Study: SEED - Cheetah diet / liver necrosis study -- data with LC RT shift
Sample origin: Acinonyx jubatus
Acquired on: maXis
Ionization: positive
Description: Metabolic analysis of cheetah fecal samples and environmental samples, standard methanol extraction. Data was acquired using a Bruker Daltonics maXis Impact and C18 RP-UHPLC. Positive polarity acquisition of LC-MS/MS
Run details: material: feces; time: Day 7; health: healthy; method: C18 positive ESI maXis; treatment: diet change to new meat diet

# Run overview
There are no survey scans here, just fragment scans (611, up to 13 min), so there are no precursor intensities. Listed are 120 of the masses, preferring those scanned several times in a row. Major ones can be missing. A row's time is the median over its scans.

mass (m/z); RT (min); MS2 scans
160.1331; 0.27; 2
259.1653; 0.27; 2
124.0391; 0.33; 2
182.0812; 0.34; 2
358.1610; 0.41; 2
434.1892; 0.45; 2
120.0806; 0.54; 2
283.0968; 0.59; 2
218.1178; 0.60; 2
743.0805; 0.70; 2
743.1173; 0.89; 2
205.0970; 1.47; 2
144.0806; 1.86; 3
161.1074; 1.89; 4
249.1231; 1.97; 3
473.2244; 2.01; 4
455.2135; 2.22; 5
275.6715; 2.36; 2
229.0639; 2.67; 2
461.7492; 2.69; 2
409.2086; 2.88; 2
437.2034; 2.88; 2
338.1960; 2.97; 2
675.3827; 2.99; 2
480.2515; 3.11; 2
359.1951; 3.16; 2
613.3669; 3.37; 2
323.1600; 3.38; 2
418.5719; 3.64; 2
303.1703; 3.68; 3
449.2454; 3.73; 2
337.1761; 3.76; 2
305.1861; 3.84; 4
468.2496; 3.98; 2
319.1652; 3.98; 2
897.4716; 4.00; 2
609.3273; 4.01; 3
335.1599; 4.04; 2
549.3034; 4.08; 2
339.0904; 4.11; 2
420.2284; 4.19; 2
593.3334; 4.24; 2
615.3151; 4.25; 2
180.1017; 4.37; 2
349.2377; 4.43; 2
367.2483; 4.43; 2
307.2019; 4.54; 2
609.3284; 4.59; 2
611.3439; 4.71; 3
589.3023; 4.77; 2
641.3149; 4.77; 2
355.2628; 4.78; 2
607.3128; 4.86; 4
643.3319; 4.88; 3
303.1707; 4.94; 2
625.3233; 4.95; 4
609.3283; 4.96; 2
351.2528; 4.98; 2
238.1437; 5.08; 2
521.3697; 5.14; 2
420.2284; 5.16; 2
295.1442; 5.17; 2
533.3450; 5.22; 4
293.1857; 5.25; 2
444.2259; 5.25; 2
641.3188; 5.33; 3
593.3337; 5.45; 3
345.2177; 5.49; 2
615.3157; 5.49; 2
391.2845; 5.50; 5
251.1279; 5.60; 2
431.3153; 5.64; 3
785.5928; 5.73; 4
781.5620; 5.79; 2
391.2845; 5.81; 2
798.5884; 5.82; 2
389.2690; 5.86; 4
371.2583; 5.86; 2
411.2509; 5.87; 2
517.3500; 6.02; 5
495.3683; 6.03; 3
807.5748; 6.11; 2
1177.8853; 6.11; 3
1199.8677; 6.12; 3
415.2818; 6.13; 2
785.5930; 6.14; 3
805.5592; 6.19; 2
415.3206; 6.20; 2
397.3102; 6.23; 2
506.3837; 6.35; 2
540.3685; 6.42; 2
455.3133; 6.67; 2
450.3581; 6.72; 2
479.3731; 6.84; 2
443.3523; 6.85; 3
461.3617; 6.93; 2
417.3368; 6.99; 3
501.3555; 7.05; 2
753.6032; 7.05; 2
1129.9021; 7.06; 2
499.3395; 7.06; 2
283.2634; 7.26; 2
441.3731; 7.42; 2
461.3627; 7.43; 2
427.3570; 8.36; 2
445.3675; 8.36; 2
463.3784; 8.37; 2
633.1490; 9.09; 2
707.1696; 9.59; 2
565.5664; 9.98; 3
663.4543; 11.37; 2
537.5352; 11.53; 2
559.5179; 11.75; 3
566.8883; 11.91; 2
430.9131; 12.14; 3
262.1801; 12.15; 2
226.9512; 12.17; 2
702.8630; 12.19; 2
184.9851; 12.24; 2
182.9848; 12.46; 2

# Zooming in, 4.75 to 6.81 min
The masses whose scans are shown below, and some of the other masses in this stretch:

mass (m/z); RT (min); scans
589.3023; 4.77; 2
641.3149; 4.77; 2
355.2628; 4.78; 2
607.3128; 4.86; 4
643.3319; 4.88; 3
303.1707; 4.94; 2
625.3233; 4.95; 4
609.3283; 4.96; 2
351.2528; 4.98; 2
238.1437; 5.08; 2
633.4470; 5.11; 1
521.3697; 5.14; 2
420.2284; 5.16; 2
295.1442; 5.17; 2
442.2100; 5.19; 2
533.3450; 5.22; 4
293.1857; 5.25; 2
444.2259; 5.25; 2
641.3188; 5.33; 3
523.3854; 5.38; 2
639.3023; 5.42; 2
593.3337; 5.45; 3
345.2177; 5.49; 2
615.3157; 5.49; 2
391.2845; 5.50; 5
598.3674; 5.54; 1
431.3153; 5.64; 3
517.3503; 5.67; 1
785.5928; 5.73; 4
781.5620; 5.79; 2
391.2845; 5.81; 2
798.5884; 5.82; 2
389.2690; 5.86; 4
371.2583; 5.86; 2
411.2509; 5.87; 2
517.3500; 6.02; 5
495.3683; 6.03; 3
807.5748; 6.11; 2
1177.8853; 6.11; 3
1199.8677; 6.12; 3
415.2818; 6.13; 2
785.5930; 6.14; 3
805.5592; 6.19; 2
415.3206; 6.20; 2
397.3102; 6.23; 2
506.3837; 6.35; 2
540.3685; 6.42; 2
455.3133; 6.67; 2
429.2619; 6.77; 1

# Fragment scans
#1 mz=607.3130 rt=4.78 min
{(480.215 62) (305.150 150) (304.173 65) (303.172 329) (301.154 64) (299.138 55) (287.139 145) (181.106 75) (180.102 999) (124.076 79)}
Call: Best ion formula, uncertain: C33H43N4O7+. Likely class: Tetrapyrroles and derivatives.
Peak assignments:
- m/z 124.076 C7H10NO+
- m/z 180.102 C10H14NO2+
- m/z 287.139 C16H19N2O3+
- m/z 299.138 C17H19N2O3+
- m/z 301.154 C17H21N2O3+
- m/z 303.172 C20H21N3+•
- m/z 305.150 C16H21N2O4+

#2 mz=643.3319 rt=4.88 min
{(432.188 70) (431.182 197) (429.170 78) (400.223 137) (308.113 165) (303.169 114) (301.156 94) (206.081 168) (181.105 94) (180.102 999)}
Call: Best ion formula, uncertain: C28H47N6O11+. This spectrum alone may not be enough to confirm it.
Peak assignments:
- m/z 180.102 C10H14NO2+
- m/z 206.081 C11H12NO3+
- m/z 303.169 C17H23N2O3+
- m/z 400.223 C22H30N3O4+

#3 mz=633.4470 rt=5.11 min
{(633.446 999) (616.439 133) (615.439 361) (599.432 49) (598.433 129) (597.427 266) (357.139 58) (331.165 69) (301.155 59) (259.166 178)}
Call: Best ion formula, uncertain: C36H61N2O7+.
Peak assignments:
- m/z 259.166 C12H23N2O4+
- m/z 301.155 C17H21N2O3+
- m/z 331.165 C18H23N2O4+
- m/z 597.427 C36H57N2O5+ (loss of 2 H2O)
- m/z 633.446 C36H61N2O7+ (precursor)

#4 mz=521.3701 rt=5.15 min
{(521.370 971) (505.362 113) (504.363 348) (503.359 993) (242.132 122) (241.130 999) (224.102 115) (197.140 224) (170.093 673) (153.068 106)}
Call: C28H49N4O5+; most likely C28H48N4O5 as [M+H]+. No structure assigned. A better scan would help confirm this.
Peak assignments:
- m/z 170.093 C7H12N3O2+
- m/z 197.140 C9H17N4O+
- m/z 241.130 C10H17N4O3+
- m/z 503.359 C28H47N4O4+ (loss of H2O)
- m/z 521.370 C28H49N4O5+ (precursor)
Ranked candidates for C28H48N4O5 [M+H]+:
- CCCCCCC(O)CC=CCCCCCCCC(=O)NCCC(=O)NC(Cc1cncn1C)C(=O)O (in silico): 0.13
- other: 0.87

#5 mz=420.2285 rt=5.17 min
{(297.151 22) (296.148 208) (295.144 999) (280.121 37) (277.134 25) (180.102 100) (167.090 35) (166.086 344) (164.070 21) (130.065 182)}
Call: Best ion formula, uncertain: C25H30N3O3+.
Peak assignments:
- m/z 130.065 C9H8N+
- m/z 166.086 C9H12NO2+
- m/z 180.102 C10H14NO2+
- m/z 295.144 C18H19N2O2+

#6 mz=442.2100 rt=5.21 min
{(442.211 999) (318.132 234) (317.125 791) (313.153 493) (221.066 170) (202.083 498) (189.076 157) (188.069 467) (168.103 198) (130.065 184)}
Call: C25H29N3NaO3+; most likely C25H29N3O3 as [M+Na]+. No structure assigned.
Peak assignments:
- m/z 130.065 C9H8N+
- m/z 188.069 C9H11NNaO2+
- m/z 189.076 C9H12NNaO2+•
- m/z 202.083 C10H13NNaO2+
- m/z 313.153 C16H22N2NaO3+
- m/z 317.125 C18H18N2NaO2+
- m/z 442.211 C25H29N3NaO3+ (precursor)

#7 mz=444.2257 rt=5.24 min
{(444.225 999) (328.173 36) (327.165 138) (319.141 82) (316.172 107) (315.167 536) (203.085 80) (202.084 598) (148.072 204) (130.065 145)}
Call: Best ion formula, uncertain: C25H31N3NaO3+.
Peak assignments:
- m/z 130.065 C9H8N+
- m/z 202.084 C10H13NNaO2+
- m/z 315.167 C16H24N2NaO3+
- m/z 319.141 C18H20N2NaO2+
- m/z 444.225 C25H31N3NaO3+ (precursor)

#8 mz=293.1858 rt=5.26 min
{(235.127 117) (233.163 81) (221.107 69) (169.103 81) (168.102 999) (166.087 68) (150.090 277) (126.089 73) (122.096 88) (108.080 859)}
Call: Tentative formulas, best first: C16H25N2O3+ 0.55. If right, neutral C16H24N2O3, [M+H]+. Under C16H25N2O3+: fragments: 168.102 C9H14NO2+, 166.087 C9H12NO2+, 150.090 C9H12NO+, 122.096 C8H12N+, 108.080 C7H10N+.

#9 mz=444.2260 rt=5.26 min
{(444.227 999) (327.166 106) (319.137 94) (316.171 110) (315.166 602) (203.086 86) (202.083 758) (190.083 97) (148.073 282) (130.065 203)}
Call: Best ion formula, uncertain: C25H31N3NaO3+.
Peak assignments:
- m/z 130.065 C9H8N+
- m/z 148.073 C7H11NNaO+
- m/z 190.083 C9H13NNaO2+
- m/z 202.083 C10H13NNaO2+
- m/z 444.227 C25H31N3NaO3+ (precursor)

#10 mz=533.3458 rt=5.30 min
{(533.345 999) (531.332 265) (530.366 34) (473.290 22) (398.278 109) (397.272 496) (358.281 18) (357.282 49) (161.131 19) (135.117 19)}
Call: Best ion formula, uncertain: C29H50NaO7+. A better scan would help confirm this.

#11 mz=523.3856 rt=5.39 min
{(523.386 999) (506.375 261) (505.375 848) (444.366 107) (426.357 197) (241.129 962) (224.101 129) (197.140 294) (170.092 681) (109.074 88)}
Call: C28H51N4O5+; most likely C28H50N4O5 as [M+H]+. No structure assigned.
Peak assignments:
- m/z 170.092 C7H12N3O2+
- m/z 197.140 C9H17N4O+
- m/z 241.129 C10H17N4O3+
- m/z 426.357 C25H48NO4+ (loss of C3H3N3O)
- m/z 505.375 C28H49N4O4+ (loss of H2O)
- m/z 523.386 C28H51N4O5+ (precursor)
Ranked candidates for C28H50N4O5 [M+H]+:
- CCCCCCC(O)CCCCCCCCCCC(=O)NCCC(=O)NC(Cc1cncn1C)C(=O)O (in silico): 0.22
- other: 0.78

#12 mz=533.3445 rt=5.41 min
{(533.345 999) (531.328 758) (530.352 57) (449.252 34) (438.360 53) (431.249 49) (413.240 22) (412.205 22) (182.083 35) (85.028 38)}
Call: Best ion formula, uncertain: C29H50NaO7+. A better scan would help confirm this.

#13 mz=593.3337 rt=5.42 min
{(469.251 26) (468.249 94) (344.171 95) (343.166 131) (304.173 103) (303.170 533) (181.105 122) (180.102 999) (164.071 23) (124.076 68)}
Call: [M+H]+ of C33H44N4O6; best candidate, uncertain: Urobilinogen, CCC1=C(C)C(Cc2[nH]c(Cc3[nH]c(CC4NC(=O)C(C)=C4CC)c(C)c3CCC(=O)O)c(CCC(=O)O)c2C)NC1=O. Likely class: Tetrapyrroles and derivatives.
Peak assignments:
- m/z 124.076 C7H10NO+
- m/z 180.102 C10H14NO2+
- m/z 303.170 C17H23N2O3+
- m/z 343.166 C19H23N2O4+
- m/z 468.249 C26H34N3O5+
Ranked candidates for C33H44N4O6 [M+H]+:
- Urobilinogen, CCC1=C(C)C(Cc2[nH]c(Cc3[nH]c(CC4NC(=O)C(C)=C4CC)c(C)c3CCC(=O)O)c(CCC(=O)O)c2C)NC1=O: 0.65
- CCC1=C(C)C(Cc2[nH]c(Cc3[nH]c(CC4NC(=O)C(CC)=C4C)c(C)c3CCC(=O)O)c(CCC(=O)O)c2C)NC1=O: 0.06
- other: 0.29

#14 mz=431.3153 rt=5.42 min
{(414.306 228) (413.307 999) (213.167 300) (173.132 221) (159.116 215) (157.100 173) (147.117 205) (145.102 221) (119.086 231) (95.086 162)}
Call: Composition C27H43O4+; not identified further. A better scan would help confirm this.

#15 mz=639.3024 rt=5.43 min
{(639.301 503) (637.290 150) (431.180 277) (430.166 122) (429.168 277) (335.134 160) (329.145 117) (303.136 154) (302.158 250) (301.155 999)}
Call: Tentative formulas, best first: C33H43N4O9+ 0.20.

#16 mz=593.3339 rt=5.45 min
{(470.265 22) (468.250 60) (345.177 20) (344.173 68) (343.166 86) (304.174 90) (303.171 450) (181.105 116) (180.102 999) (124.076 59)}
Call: [M+H]+ of C33H44N4O6; best candidate, uncertain: Urobilinogen, CCC1=C(C)C(Cc2[nH]c(Cc3[nH]c(CC4NC(=O)C(C)=C4CC)c(C)c3CCC(=O)O)c(CCC(=O)O)c2C)NC1=O. Likely class: Tetrapyrroles and derivatives.
Peak assignments:
- m/z 124.076 C7H10NO+
- m/z 180.102 C10H14NO2+
- m/z 303.171 C17H23N2O3+
- m/z 468.250 C26H34N3O5+
Ranked candidates for C33H44N4O6 [M+H]+:
- Urobilinogen, CCC1=C(C)C(Cc2[nH]c(Cc3[nH]c(CC4NC(=O)C(C)=C4CC)c(C)c3CCC(=O)O)c(CCC(=O)O)c2C)NC1=O: 0.65
- CCC1=C(C)C(Cc2[nH]c(Cc3[nH]c(CC4NC(=O)C(CC)=C4C)c(C)c3CCC(=O)O)c(CCC(=O)O)c2C)NC1=O: 0.06
- other: 0.29

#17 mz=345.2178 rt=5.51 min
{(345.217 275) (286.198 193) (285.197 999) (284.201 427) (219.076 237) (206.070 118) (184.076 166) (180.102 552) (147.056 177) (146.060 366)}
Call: C20H29N2O3+; most likely C20H28N2O3 as [M+H]+. No structure assigned. A better scan would help confirm this.
Peak assignments:
- m/z 146.060 C9H8NO+
- m/z 147.056 C8H7N2O+
- m/z 180.102 C10H14NO2+
- m/z 184.076 C12H10NO+
- m/z 219.076 C11H11N2O3+
- m/z 284.201 C19H26NO+ (loss of CH3NO2)
- m/z 285.197 C18H25N2O+ (loss of C2H4O2)
- m/z 345.217 C20H29N2O3+ (precursor)

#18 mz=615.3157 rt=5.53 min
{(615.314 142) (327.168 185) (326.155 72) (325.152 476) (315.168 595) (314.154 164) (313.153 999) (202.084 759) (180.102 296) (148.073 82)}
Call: Comes out with scan 13, and together they fit one molecule, C33H44N4O6, as [M+H]+ there and [M+Na]+ here. [M+Na]+ of C33H44N4O6; best candidate, uncertain: Urobilinogen, CCC1=C(C)C(Cc2[nH]c(Cc3[nH]c(CC4NC(=O)C(C)=C4CC)c(C)c3CCC(=O)O)c(CCC(=O)O)c2C)NC1=O.
Peak assignments:
- m/z 148.073 C7H11NNaO+
- m/z 180.102 C10H14NO2+
- m/z 202.084 C10H13NNaO2+
- m/z 313.153 C16H22N2NaO3+
- m/z 315.168 C16H24N2NaO3+
- m/z 325.152 C17H22N2NaO3+
- m/z 327.168 C17H24N2NaO3+
- m/z 615.314 C33H44N4NaO6+ (precursor)
Ranked candidates for C33H44N4O6 [M+Na]+:
- Urobilinogen, CCC1=C(C)C(Cc2[nH]c(Cc3[nH]c(CC4NC(=O)C(C)=C4CC)c(C)c3CCC(=O)O)c(CCC(=O)O)c2C)NC1=O: 0.57
- CCC1=C(C)C(Cc2[nH]c(Cc3[nH]c(CC4NC(=O)C(CC)=C4C)c(C)c3CCC(=O)O)c(CCC(=O)O)c2C)NC1=O: 0.16
- other: 0.27

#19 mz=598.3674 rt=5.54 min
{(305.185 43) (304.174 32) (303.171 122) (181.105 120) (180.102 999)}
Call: Tentative formulas, best first: C28H53N3NaO9+ 0.22.

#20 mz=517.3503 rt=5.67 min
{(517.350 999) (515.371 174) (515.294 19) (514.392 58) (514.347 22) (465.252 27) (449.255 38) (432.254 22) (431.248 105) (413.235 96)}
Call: Best ion formula, uncertain: C29H50NaO6+.

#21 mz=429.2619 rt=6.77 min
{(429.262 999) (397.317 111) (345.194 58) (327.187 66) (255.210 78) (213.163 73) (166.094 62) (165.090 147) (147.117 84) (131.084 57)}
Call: By mass alone: 147.117 C11H15+.

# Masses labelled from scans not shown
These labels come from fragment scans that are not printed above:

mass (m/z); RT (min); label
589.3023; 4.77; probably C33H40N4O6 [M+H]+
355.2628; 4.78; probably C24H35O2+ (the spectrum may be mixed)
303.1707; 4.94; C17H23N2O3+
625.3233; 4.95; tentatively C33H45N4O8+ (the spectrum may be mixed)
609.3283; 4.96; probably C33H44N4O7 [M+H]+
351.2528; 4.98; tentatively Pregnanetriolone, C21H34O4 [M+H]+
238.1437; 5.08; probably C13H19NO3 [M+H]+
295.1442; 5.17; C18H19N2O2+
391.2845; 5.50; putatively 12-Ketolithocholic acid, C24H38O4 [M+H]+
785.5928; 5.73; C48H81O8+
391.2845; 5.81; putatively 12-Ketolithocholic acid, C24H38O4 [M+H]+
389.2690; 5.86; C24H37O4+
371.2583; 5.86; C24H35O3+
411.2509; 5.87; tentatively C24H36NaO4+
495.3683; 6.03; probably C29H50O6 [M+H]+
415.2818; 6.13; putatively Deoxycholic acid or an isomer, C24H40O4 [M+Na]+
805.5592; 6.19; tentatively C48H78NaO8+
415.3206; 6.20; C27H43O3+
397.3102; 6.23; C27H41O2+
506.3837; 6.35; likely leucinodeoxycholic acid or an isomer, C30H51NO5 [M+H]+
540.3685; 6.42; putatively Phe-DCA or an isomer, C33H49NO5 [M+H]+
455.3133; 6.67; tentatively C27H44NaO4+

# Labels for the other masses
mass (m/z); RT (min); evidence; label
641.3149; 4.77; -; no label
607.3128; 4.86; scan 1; tentatively C33H43N4O7+
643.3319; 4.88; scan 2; tentatively C28H47N6O11+
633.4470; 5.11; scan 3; tentatively C36H61N2O7+
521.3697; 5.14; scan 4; probably C28H48N4O5 [M+H]+
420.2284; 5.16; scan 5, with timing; probably [M+H]+ of the molecule that gives 442.2100 (C25H29N3O3)
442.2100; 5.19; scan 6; probably C25H29N3O3 [M+Na]+
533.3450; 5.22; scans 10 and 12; tentatively C29H50NaO7+
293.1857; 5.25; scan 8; no label
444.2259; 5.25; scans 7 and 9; tentatively C25H31N3NaO3+
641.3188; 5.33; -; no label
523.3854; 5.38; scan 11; probably C28H50N4O5 [M+H]+
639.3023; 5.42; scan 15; no label
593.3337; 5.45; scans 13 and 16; tentatively Urobilinogen, C33H44N4O6 [M+H]+
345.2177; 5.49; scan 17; probably C20H28N2O3 [M+H]+
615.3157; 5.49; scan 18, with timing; probably [M+Na]+ of the molecule that gives 593.3337 (tentatively Urobilinogen)
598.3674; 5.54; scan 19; no label
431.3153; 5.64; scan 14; probably C27H43O4+
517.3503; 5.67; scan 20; tentatively C29H50NaO6+
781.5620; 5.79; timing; probably [2M+H]+ of the molecule that gives 391.2845 (putatively 12-Ketolithocholic acid)
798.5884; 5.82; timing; probably [2M+NH4]+ of the molecule that gives 391.2845 (putatively 12-Ketolithocholic acid)
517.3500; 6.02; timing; probably [M+Na]+ of the molecule that gives 495.3683 (C29H50O6)
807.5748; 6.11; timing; probably [2M+Na]+ of the molecule that gives 415.2818 (putatively Deoxycholic acid or an isomer)
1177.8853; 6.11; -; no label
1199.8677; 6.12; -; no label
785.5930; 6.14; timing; probably [2M+H]+ of the molecule that gives 415.2818 (putatively Deoxycholic acid or an isomer)
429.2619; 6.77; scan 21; no label

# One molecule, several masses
- At 5.19 min, 2 masses probably come from one molecule, C25H29N3O3: 442.2100 [M+Na]+ and 420.2284 [M+H]+.
- At 5.45 min, 2 masses probably come from one molecule, tentatively Urobilinogen (C33H44N4O6): 593.3337 [M+H]+ and 615.3157 [M+Na]+.
- At 5.81 min, 3 masses probably come from one molecule, putatively 12-Ketolithocholic acid (C24H38O4): 391.2845 [M+H]+, 781.5620 [2M+H]+ and 798.5884 [2M+NH4]+.
- At 6.03 min, 2 masses probably come from one molecule, C29H50O6: 495.3683 [M+H]+ and 517.3500 [M+Na]+.
- At 6.13 min, 3 masses probably come from one molecule, putatively Deoxycholic acid or an isomer (C24H40O4): 415.2818 [M+Na]+, 785.5930 [2M+H]+ and 807.5748 [2M+Na]+.